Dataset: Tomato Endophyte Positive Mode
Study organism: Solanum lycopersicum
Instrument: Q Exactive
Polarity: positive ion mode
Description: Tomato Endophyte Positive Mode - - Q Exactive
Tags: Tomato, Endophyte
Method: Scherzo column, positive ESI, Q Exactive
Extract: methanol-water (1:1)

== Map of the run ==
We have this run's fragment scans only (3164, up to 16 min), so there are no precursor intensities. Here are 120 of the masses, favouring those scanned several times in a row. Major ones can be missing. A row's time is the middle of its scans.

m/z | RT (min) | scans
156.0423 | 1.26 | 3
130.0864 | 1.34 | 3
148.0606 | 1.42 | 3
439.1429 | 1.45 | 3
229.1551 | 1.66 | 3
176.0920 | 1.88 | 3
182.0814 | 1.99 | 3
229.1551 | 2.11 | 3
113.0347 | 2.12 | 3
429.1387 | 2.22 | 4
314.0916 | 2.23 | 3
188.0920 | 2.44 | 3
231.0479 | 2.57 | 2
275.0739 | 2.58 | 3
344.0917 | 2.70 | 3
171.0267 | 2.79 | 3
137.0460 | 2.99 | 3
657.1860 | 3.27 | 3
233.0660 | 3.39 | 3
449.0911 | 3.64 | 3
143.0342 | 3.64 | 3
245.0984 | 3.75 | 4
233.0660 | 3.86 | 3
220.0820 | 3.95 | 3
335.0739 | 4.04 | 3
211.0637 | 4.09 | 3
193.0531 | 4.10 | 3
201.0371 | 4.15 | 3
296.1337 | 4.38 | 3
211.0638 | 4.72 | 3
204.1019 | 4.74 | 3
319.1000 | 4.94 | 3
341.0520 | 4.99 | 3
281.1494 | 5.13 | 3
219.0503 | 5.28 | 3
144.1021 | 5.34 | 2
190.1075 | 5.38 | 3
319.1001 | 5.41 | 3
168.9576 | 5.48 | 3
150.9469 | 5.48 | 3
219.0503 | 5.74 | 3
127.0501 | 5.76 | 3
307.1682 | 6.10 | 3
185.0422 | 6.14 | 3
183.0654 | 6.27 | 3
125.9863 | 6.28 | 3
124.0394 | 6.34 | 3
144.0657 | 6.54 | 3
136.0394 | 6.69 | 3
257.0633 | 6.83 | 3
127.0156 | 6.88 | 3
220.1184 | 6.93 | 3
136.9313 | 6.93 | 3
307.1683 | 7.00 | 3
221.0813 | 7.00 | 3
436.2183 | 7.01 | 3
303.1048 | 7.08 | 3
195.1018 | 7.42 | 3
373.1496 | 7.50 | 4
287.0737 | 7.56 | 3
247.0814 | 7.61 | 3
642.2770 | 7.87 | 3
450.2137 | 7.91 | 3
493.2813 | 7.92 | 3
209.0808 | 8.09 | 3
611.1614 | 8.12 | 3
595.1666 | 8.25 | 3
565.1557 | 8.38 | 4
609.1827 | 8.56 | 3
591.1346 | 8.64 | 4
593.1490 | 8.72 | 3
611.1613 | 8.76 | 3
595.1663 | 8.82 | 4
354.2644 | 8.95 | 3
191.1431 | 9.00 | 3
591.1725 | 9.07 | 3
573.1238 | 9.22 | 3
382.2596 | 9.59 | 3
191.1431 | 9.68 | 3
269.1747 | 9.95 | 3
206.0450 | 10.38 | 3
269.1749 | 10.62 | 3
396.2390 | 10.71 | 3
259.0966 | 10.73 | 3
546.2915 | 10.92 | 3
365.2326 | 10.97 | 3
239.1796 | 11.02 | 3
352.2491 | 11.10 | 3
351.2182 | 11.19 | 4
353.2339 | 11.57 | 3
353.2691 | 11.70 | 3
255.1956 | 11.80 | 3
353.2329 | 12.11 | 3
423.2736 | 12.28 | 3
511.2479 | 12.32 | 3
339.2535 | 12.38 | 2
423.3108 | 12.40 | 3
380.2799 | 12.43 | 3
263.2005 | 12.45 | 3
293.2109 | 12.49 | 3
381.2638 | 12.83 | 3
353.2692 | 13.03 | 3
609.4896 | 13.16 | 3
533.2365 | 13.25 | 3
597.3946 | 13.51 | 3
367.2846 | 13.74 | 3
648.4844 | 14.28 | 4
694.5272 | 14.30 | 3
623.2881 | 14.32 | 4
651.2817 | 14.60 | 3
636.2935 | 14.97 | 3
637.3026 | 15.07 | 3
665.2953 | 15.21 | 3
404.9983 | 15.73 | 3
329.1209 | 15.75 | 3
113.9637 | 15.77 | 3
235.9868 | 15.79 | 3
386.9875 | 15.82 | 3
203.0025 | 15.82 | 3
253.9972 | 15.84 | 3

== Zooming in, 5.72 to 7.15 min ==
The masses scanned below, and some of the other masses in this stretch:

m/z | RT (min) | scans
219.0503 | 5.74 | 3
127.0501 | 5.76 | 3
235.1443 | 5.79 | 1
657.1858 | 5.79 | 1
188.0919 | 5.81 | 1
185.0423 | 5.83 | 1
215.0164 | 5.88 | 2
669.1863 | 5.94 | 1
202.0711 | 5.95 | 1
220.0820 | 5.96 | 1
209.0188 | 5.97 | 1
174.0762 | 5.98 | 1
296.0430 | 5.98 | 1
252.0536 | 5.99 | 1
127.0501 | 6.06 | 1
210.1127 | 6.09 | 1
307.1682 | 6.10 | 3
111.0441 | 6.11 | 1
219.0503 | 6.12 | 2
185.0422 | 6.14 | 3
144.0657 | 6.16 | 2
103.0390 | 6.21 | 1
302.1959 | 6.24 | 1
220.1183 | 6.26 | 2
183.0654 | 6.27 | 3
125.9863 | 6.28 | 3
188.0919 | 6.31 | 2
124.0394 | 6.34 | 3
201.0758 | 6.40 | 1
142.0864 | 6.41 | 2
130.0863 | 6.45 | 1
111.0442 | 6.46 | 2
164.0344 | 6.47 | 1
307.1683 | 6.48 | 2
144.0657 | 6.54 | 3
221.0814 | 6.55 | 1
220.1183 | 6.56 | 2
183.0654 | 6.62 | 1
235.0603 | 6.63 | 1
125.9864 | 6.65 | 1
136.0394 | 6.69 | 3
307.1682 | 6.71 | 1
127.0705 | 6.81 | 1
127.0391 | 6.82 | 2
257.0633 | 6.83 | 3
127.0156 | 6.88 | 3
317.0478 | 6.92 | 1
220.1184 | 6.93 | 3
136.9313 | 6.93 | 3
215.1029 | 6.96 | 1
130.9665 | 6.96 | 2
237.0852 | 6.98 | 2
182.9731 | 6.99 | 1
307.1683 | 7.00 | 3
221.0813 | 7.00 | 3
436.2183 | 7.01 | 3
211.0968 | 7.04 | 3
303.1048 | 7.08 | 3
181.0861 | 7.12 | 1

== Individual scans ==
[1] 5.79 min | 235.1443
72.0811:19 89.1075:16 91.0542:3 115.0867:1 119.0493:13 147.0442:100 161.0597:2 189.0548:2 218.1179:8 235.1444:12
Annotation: Likely Coumaroyl putrescin, NCCCCNC(=O)C=Cc1ccc(O)cc1 or a close isomer (C13H18N2O2, [M+H]+). Confidence 0.83. Class: Cinnamic acids and derivatives.
Ranked candidates for C13H18N2O2 [M+H]+: Coumaroyl putrescin, NCCCCNC(=O)C=Cc1ccc(O)cc1, p=45%; not listed, p=55%
Peak formulas, by exact mass: 72.0811 C4H10N+; 89.1075 C4H13N2+; 119.0493 C8H7O+; 147.0442 C9H7O2+ loss of C4H12N2; 218.1179 C13H16NO2+ loss of NH3; 235.1444 precursor

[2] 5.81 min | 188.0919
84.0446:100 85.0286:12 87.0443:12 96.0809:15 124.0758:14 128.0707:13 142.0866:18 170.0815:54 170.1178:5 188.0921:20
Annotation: Ion C8H14NO4+, likely [M+H]+ of C8H13NO4; structure open. Confidence 0.78.
Peak formulas, by exact mass: 84.0446 C4H6NO+; 85.0286 C4H5O2+; 87.0443 C4H7O2+; 96.0809 C6H10N+ loss of C2H4O4; 124.0758 C7H10NO+ loss of CH2O2 + H2O; 128.0707 C6H10NO2+ loss of C2H4O2; 142.0866 C7H12NO2+ loss of CH2O2; 170.0815 C8H12NO3+ loss of H2O; 188.0921 precursor

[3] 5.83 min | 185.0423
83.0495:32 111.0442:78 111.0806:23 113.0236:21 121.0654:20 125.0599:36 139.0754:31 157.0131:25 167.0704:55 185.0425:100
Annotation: Tentative composition C6H10NaO5+.

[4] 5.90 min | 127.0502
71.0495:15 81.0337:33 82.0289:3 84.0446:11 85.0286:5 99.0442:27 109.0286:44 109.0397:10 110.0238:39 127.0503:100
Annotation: The ion is C5H7N2O2+.

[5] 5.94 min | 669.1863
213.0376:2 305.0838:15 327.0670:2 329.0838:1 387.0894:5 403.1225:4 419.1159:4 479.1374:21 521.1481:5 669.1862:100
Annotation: Ion C24H38NaO20+, likely [M+Na]+ of C24H38O20; structure open. Confidence 0.83. Class: Organooxygen compounds.
Peak formulas, by exact mass: 213.0376 C7H10NaO6+; 305.0838 C10H18NaO9+; 327.0670 C21H11O4+; 329.0838 C12H18NaO9+; 387.0894 C14H20NaO11+; 419.1159 C15H24NaO12+; 479.1374 C17H28NaO14+; 521.1481 C19H30NaO15+; 669.1862 precursor

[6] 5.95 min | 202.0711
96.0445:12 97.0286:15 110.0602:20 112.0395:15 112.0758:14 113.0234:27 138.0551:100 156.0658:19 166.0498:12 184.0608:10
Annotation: The ion is C8H12NO5+. Confidence 1.00.
Ranked candidates for C8H11NO5 [M+H]+: CC(=CC(=O)O)C(=O)NC(C)C(=O)O (in silico), p=9%; CC(=CC(=O)NC(C)C(=O)O)C(=O)O (in silico), p=3%; not listed, p=88%
Peak formulas, by exact mass: 96.0445 C5H6NO+; 97.0286 C5H5O2+; 110.0602 C6H8NO+ loss of C2H4O4; 112.0395 C5H6NO2+ loss of C3H6O3; 112.0758 C6H10NO+ loss of C2H2O4; 113.0234 C5H5O3+ loss of C3H7NO2; 138.0551 C7H8NO2+ loss of CH2O2 + H2O; 156.0658 C7H10NO3+ loss of CH2O2; 166.0498 C8H8NO3+ loss of 2 H2O; 184.0608 C8H10NO4+ loss of H2O

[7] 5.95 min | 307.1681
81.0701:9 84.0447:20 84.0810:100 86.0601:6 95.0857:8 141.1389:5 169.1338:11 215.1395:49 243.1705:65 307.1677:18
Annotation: Fragments with one fitting formula: 169.1338 C9H17N2O+, 141.1389 C8H17N2+, 95.0857 C7H11+, 86.0601 C4H8NO+, 84.0810 C5H10N+, 84.0447 C4H6NO+, 81.0701 C6H9+. Candidate ion formulas, none certain: C13H27N2O4S+, score 0.29. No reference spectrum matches.

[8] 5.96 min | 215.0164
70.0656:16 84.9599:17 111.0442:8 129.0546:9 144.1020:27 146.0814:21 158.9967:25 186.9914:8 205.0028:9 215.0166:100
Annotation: Formula: undetermined. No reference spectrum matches.

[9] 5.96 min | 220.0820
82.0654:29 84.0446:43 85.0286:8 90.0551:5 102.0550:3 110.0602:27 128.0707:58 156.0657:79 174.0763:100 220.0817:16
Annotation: Ion C8H14NO6+, likely [M+H]+ of C8H13NO6; structure open. Confidence 1.00. Class: Carboxylic acids and derivatives.
Ranked candidates for C8H13NO6 [M+H]+: 2-(1-carboxyethylamino)pentanedioic acid, CC(NC(CCC(=O)O)C(=O)O)C(=O)O, p=34%; not listed, p=66%
Peak formulas, by exact mass: 82.0654 C5H8N+; 84.0446 C4H6NO+; 85.0286 C4H5O2+; 90.0551 C3H8NO2+; 110.0602 C6H8NO+; 128.0707 C6H10NO2+ loss of C2H4O4; 156.0657 C7H10NO3+ loss of CH2O2 + H2O; 174.0763 C7H12NO4+ loss of CH2O2; 220.0817 precursor

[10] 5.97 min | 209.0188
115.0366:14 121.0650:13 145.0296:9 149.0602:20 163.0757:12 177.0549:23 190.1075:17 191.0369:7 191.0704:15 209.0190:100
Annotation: The ion is C4H11NaO6P+. This scan alone may not settle the call.

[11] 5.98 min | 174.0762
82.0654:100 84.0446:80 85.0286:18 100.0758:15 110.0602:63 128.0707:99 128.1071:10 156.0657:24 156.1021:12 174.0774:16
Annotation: The ion is C7H12NO4+. Confidence 1.00. Class: Carboxylic acids and derivatives.
Peak formulas, by exact mass: 82.0654 C5H8N+ loss of C2H4O4; 84.0446 C4H6NO+ loss of C3H6O3; 85.0286 C4H5O2+ loss of C3H7NO2; 100.0758 C5H10NO+ loss of C2H2O3; 110.0602 C6H8NO+ loss of CH2O2 + H2O; 128.0707 C6H10NO2+ loss of CH2O2; 156.0657 C7H10NO3+ loss of H2O; 174.0774 precursor

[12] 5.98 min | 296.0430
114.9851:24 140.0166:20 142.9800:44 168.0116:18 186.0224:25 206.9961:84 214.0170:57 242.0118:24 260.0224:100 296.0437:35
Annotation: Ion C9H14NO8S+, likely [M+H]+ of C9H13NO8S; structure open. Confidence 0.83.
Ranked candidates for C9H13NO8S [M+H]+: NC(CSC(C(=O)O)C(CC(=O)O)C(=O)O)C(=O)O (in silico), p=21%; not listed, p=79%
Peak formulas, by exact mass: 114.9851 C4H3O2S+; 140.0166 C6H6NOS+; 142.9800 C5H3O3S+; 168.0116 C7H6NO2S+; 186.0224 C7H8NO3S+; 206.9961 C6H7O6S+ loss of C3H7NO2; 214.0170 C8H8NO4S+; 242.0118 C9H8NO5S+ loss of 3 H2O; 260.0224 C9H10NO6S+ loss of 2 H2O; 296.0437 precursor

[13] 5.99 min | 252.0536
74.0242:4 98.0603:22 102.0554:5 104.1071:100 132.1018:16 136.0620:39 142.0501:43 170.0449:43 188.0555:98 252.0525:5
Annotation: Ion C8H14NO6S+, likely [M+H]+ of C8H13NO6S; structure open. Confidence 0.97. Class: Carboxylic acids and derivatives.
Ranked candidates for C8H13NO6S [M+H]+: CS(=O)CCC(NC(=O)CC(=O)O)C(=O)O (in silico), p=22%; not listed, p=78%
Peak formulas, by exact mass: 74.0242 C2H4NO2+; 98.0603 C5H8NO+; 102.0554 C4H8NO2+; 104.1071 C5H14NO+; 132.1018 C6H14NO2+; 142.0501 C6H8NO3+; 170.0449 C7H8NO4+; 188.0555 C7H10NO5+ loss of CH4OS; 252.0525 precursor

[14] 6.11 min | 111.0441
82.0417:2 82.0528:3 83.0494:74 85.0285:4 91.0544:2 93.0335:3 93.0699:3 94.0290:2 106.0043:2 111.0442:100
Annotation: The ion is C6H7O2+. Confidence 1.00.
Peak formulas, by exact mass: 83.0494 C5H7O+ loss of CO; 85.0285 C4H5O2+ loss of C2H2; 93.0335 C6H5O+ loss of H2O; 111.0442 precursor

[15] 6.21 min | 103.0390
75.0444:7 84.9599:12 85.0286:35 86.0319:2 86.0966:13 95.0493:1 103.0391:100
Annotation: Mass differences fit H2O to 85.0286, CO to 75.0444. Fragments with one fitting formula: 85.0286 C4H5O2+, 75.0444 C3H7O2+. Formula: undetermined. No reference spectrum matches.

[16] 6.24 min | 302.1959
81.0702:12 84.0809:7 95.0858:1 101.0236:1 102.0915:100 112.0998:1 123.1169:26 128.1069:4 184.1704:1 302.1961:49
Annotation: Tentatively CC1(C)CC(OC(=O)CCC(=O)O)CC(C)(C)N1CCO (C15H27NO5, [M+H]+). Confidence 0.66.
Ranked candidates for C15H27NO5 [M+H]+: CC1(C)CC(OC(=O)CCC(=O)O)CC(C)(C)N1CCO, p=66%; CC1(C)CC(O)CC(C)(C)N1CCOC(=O)CCC(=O)O, p=5%; CCON1C(C)(C)CC(OC(=O)CCC(=O)O)CC1(C)C, p=4%; CC(O)N1C(C)(C)CC(OC(=O)CCC(=O)O)CC1(C)C, p=3%; not listed, p=22%
Peak formulas, by exact mass: 81.0702 C6H9+; 84.0809 C5H10N+; 102.0915 C5H12NO+; 123.1169 C9H15+; 302.1961 precursor

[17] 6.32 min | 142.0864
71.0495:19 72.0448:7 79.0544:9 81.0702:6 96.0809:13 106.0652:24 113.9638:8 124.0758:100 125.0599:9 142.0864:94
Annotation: The ion is C7H12NO2+. Confidence 0.99.
Peak formulas, by exact mass: 71.0495 C4H7O+ loss of C3H5NO; 72.0448 C3H6NO+ loss of C4H6O; 79.0544 C6H7+ loss of CH5NO2; 81.0702 C6H9+ loss of CH3NO2; 96.0809 C6H10N+ loss of CH2O2; 106.0652 C7H8N+ loss of 2 H2O; 124.0758 C7H10NO+ loss of H2O; 125.0599 C7H9O2+ loss of NH3; 142.0864 precursor

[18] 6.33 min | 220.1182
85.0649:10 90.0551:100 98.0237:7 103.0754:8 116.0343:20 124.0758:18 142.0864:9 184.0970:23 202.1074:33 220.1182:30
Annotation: Putatively pantothenic acid (C9H17NO5, [M+H]+): C(=O)(NCCC(=O)O)C(O)C(C)(C)CO. Compound class: Organic oxygen compounds / Organooxygen compounds.
Peak formulas, by exact mass: 85.0649 C5H9O+; 90.0551 C3H8NO2+; 98.0237 C4H4NO2+; 103.0754 C5H11O2+ (piece *C(O)C(C)(C)CO); 116.0343 C4H6NO3+ (piece *C(=O)NCCC(=O)O); 124.0758 C7H10NO+; 142.0864 C7H12NO2+ loss of C2H6O3; 184.0970 C9H14NO3+ loss of 2 H2O; 202.1074 C9H16NO4+ loss of H2O; 220.1182 precursor

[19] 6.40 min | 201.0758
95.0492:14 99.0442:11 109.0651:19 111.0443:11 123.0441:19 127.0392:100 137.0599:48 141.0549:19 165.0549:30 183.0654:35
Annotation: The ion is C9H13O5+. Confidence 0.99.
Peak formulas, by exact mass: 95.0492 C6H7O+; 99.0442 C5H7O2+; 109.0651 C7H9O+ loss of C2H4O4; 111.0443 C6H7O2+ loss of C3H6O3; 123.0441 C7H7O2+ loss of C2H6O3; 127.0392 C6H7O3+ loss of C3H6O2; 137.0599 C8H9O2+ loss of CH2O2 + H2O; 141.0549 C7H9O3+ loss of C2H4O2; 165.0549 C9H9O3+ loss of 2 H2O; 183.0654 C9H11O4+ loss of H2O

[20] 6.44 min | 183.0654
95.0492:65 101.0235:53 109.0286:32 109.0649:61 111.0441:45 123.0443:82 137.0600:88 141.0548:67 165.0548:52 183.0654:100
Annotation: The ion is C9H11O4+. Confidence 0.99.
Peak formulas, by exact mass: 95.0492 C6H7O+ loss of C3H4O3; 101.0235 C4H5O3+ loss of C5H6O; 109.0286 C6H5O2+ loss of C3H6O2; 109.0649 C7H9O+ loss of C2H2O3; 111.0441 C6H7O2+ loss of C3H4O2; 123.0443 C7H7O2+ loss of C2H4O2; 137.0600 C8H9O2+ loss of CH2O2; 141.0548 C7H9O3+ loss of C2H2O; 165.0548 C9H9O3+ loss of H2O; 183.0654 precursor

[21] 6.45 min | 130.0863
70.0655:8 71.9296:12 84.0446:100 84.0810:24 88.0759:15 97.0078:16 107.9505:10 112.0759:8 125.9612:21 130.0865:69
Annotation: The ion is C6H12NO2+. Confidence 1.00.
Peak formulas, by exact mass: 70.0655 C4H8N+ loss of C2H4O2; 84.0446 C4H6NO+ loss of C2H6O; 84.0810 C5H10N+ loss of CH2O2; 88.0759 C4H10NO+ loss of C2H2O; 112.0759 C6H10NO+ loss of H2O; 130.0865 precursor

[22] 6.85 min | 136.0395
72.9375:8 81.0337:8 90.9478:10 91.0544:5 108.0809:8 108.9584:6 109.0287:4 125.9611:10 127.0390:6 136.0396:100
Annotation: Ion C7H6NO2+, likely [M+H]+ of C7H5NO2; structure open.

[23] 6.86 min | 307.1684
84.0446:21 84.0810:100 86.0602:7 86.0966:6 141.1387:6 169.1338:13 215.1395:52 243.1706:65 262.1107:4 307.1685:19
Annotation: Candidate ion formulas, none certain: C13H27N2O4S+, score 0.77. The first would be C13H26N2O4S as [M+H]+. If C13H27N2O4S+: assigned product ions: 262.1107 C11H20NO4S+, 243.1706 C12H23N2O3+, 215.1395 C10H19N2O3+, 169.1338 C9H17N2O+, 141.1387 C8H17N2+, 86.0966 C5H12N+, 86.0602 C4H8NO+, 84.0810 C5H10N+, 84.0446 C4H6NO+. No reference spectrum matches.

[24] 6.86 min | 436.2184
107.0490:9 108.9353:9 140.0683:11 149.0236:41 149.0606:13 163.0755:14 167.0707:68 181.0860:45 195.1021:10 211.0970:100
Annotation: Candidate ion formulas, none certain: C19H34NO10+, score 0.89. The first would be C19H30O10 as [M+NH4]+. If C19H34NO10+: assigned product ions: 211.0970 C11H15O4+, 195.1021 C11H15O3+, 181.0860 C10H13O3+, 167.0707 C9H11O3+, 163.0755 C10H11O2+, 149.0606 C9H9O2+, 149.0236 C8H5O3+, 107.0490 C7H7O+. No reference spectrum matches.

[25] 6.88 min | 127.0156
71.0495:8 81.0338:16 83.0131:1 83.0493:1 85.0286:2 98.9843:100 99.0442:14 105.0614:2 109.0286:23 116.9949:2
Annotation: [M+H]+ of C2H7O4P, probably Ethyl dihydrogen phosphate, CCOP(=O)(O)O. Confidence 0.79. Class: Organic phosphoric acids and derivatives.
Ranked candidates for C2H7O4P [M+H]+: Ethyl dihydrogen phosphate, CCOP(=O)(O)O, p=79%; not listed, p=21%
Peak formulas, by exact mass: 98.9843 H4O4P+ loss of C2H4

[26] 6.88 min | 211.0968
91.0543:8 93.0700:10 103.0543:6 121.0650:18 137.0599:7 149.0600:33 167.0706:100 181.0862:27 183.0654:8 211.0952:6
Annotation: The ion is C11H15O4+. This scan alone may not settle the call. Confidence 0.98.
Peak formulas, by exact mass: 91.0543 C7H7+; 93.0700 C7H9+; 103.0543 C8H7+; 121.0650 C8H9O+ loss of C3H6O3; 137.0599 C8H9O2+ loss of C3H6O2; 149.0600 C9H9O2+ loss of C2H6O2; 167.0706 C9H11O3+ loss of C2H4O; 181.0862 C10H13O3+ loss of CH2O; 183.0654 C9H11O4+ loss of C2H4; 211.0952 precursor

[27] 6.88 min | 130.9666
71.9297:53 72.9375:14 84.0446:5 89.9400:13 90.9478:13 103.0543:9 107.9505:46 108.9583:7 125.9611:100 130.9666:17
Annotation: Likely inorganic or metal-containing ion. Confidence 0.80.

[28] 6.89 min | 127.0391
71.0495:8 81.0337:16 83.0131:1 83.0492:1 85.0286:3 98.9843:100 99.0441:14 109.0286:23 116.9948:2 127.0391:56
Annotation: The ion is C6H7O3+.

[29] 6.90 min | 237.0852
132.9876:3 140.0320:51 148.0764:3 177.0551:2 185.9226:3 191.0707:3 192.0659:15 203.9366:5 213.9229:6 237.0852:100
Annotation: Tentative composition C9H14N2NaO4+. Another ion of the same compound would help confirm this. Confidence 0.56.
Peak formulas, by exact mass: 140.0320 C4H7NNaO3+ loss of C5H7NO; 148.0764 C9H10NO+; 237.0852 precursor

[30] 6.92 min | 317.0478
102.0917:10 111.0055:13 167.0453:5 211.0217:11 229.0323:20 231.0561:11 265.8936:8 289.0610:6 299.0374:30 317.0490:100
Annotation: Tentative composition C10H14NaO10+. Confidence 0.61.
Peak formulas, by exact mass: 111.0055 C3H4NaO3+; 211.0217 C7H8NaO6+; 229.0323 C7H10NaO7+ loss of C3H4O3; 299.0374 C10H12NaO9+ loss of H2O; 317.0490 precursor

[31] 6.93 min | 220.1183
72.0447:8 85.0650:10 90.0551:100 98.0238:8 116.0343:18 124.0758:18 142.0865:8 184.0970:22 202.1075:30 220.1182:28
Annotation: [M+H]+ of pantothenic acid (C9H17NO5); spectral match. CC(C)(CO)C(O)C(=O)NCCC(=O)O. Class: Organic oxygen compounds > Organooxygen compounds.
Peak formulas, by exact mass: 72.0447 C3H6NO+; 85.0650 C5H9O+; 90.0551 C3H8NO2+; 98.0238 C4H4NO2+; 116.0343 C4H6NO3+ (piece *C(=O)NCCC(=O)O); 124.0758 C7H10NO+; 142.0865 C7H12NO2+ loss of C2H6O3; 184.0970 C9H14NO3+ loss of 2 H2O; 202.1075 C9H16NO4+ loss of H2O; 220.1182 precursor

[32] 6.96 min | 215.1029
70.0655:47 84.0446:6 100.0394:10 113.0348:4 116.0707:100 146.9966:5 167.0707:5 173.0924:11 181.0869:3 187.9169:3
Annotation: Likely 1-(2-acetamidoacetyl)pyrrolidine-2-carboxylic acid, CC(=O)NCC(=O)N1CCCC1C(=O)O or a close isomer (C9H14N2O4, [M+H]+). Confidence 0.76. Class: Carboxylic acids and derivatives.
Peak formulas, by exact mass: 70.0655 C4H8N+; 84.0446 C4H6NO+; 100.0394 C4H6NO2+; 113.0348 C4H5N2O2+; 116.0707 C5H10NO2+ loss of C4H5NO2; 173.0924 C7H13N2O3+ loss of C2H2O

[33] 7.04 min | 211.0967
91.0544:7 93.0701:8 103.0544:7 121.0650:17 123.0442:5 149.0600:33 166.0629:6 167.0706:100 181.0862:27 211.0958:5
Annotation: The ion is C11H15O4+. Confidence 1.00.
Peak formulas, by exact mass: 91.0544 C7H7+; 93.0701 C7H9+; 103.0544 C8H7+; 121.0650 C8H9O+ loss of C3H6O3; 123.0442 C7H7O2+ loss of C4H8O2; 149.0600 C9H9O2+ loss of C2H6O2; 167.0706 C9H11O3+ loss of C2H4O; 181.0862 C10H13O3+ loss of CH2O; 211.0958 precursor

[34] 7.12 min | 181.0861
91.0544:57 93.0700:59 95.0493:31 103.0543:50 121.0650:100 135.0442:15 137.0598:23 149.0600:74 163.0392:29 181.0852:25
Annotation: The ion is C10H13O3+. Confidence 1.00.
Peak formulas, by exact mass: 91.0544 C7H7+ loss of C3H6O3; 93.0700 C7H9+ loss of C3H4O3; 95.0493 C6H7O+ loss of C4H6O2; 103.0543 C8H7+ loss of C2H6O3; 121.0650 C8H9O+ loss of C2H4O2; 135.0442 C8H7O2+ loss of C2H6O; 137.0598 C8H9O2+ loss of C2H4O; 149.0600 C9H9O2+ loss of CH4O; 181.0852 precursor

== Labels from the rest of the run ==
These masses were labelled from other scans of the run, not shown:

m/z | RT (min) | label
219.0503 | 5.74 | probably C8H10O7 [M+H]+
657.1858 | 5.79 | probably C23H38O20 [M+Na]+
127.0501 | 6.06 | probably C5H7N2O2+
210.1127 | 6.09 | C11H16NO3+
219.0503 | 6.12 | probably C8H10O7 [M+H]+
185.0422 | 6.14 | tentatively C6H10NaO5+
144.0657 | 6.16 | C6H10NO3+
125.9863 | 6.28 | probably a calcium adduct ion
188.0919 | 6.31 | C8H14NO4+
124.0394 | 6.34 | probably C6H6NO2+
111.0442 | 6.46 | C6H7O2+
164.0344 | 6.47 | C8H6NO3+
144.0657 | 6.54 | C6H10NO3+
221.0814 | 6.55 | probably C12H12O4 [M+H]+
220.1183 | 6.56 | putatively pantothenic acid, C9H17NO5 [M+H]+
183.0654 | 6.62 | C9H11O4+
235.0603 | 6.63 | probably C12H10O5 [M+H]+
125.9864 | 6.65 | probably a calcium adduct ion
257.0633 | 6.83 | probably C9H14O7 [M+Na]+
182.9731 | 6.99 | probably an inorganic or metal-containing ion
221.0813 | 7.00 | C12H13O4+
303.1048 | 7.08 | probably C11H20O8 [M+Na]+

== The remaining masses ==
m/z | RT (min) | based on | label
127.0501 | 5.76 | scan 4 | probably C5H7N2O2+
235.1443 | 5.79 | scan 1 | likely Coumaroyl putrescin or an isomer, C13H18N2O2 [M+H]+
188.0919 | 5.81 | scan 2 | probably C8H13NO4 [M+H]+
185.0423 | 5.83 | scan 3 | tentatively C6H10NaO5+
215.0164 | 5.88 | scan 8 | no label
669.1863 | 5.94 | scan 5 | probably C24H38O20 [M+Na]+
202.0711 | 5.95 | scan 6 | C8H12NO5+
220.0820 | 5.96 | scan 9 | probably C8H13NO6 [M+H]+
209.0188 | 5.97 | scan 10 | probably C4H11NaO6P+
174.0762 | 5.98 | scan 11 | C7H12NO4+
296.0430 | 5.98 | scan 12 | probably C9H13NO8S [M+H]+
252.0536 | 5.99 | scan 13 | probably C8H13NO6S [M+H]+
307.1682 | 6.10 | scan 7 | no label
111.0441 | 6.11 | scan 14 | C6H7O2+
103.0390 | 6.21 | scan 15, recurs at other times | no label (perhaps background, or a peak's tail)
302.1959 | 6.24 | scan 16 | tentatively CC1(C)CC(OC(=O)CCC(=O)O)CC(C)(C)N1CCO, C15H27NO5 [M+H]+, usually a lab contaminant
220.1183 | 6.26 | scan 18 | putatively pantothenic acid, C9H17NO5 [M+H]+
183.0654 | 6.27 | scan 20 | C9H11O4+
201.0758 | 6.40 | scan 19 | C9H13O5+
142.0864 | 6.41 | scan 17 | C7H12NO2+
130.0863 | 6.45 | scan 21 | C6H12NO2+
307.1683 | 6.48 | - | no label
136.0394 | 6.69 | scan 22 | probably C7H5NO2 [M+H]+
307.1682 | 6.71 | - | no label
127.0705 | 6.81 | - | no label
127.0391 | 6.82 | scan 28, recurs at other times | probably C6H7O3+ (perhaps background, or a peak's tail)
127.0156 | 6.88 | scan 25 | likely Ethyl dihydrogen phosphate, C2H7O4P [M+H]+
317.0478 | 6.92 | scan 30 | tentatively C10H14NaO10+
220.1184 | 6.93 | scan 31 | putatively pantothenic acid, C9H17NO5 [M+H]+
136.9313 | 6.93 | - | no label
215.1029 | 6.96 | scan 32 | likely 1-(2-acetamidoacetyl)pyrrolidine-2-carboxylic acid or an isomer, C9H14N2O4 [M+H]+
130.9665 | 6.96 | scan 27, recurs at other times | probably an inorganic or metal-containing ion (perhaps background, or a peak's tail)
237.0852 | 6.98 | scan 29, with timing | probably [M+Na]+ of the molecule that gives 215.1029 (C9H14N2O4)
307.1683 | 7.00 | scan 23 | no label
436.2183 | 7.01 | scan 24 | no label
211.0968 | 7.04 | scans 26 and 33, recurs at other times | probably C11H15O4+ (perhaps background, or a peak's tail)
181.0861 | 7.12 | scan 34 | C10H13O3+

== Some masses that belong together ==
- At 6.96 min, 2 masses probably come from one molecule, likely 1-(2-acetamidoacetyl)pyrrolidine-2-carboxylic acid or an isomer (C9H14N2O4): 215.1029 [M+H]+ and 237.0852 [M+Na]+.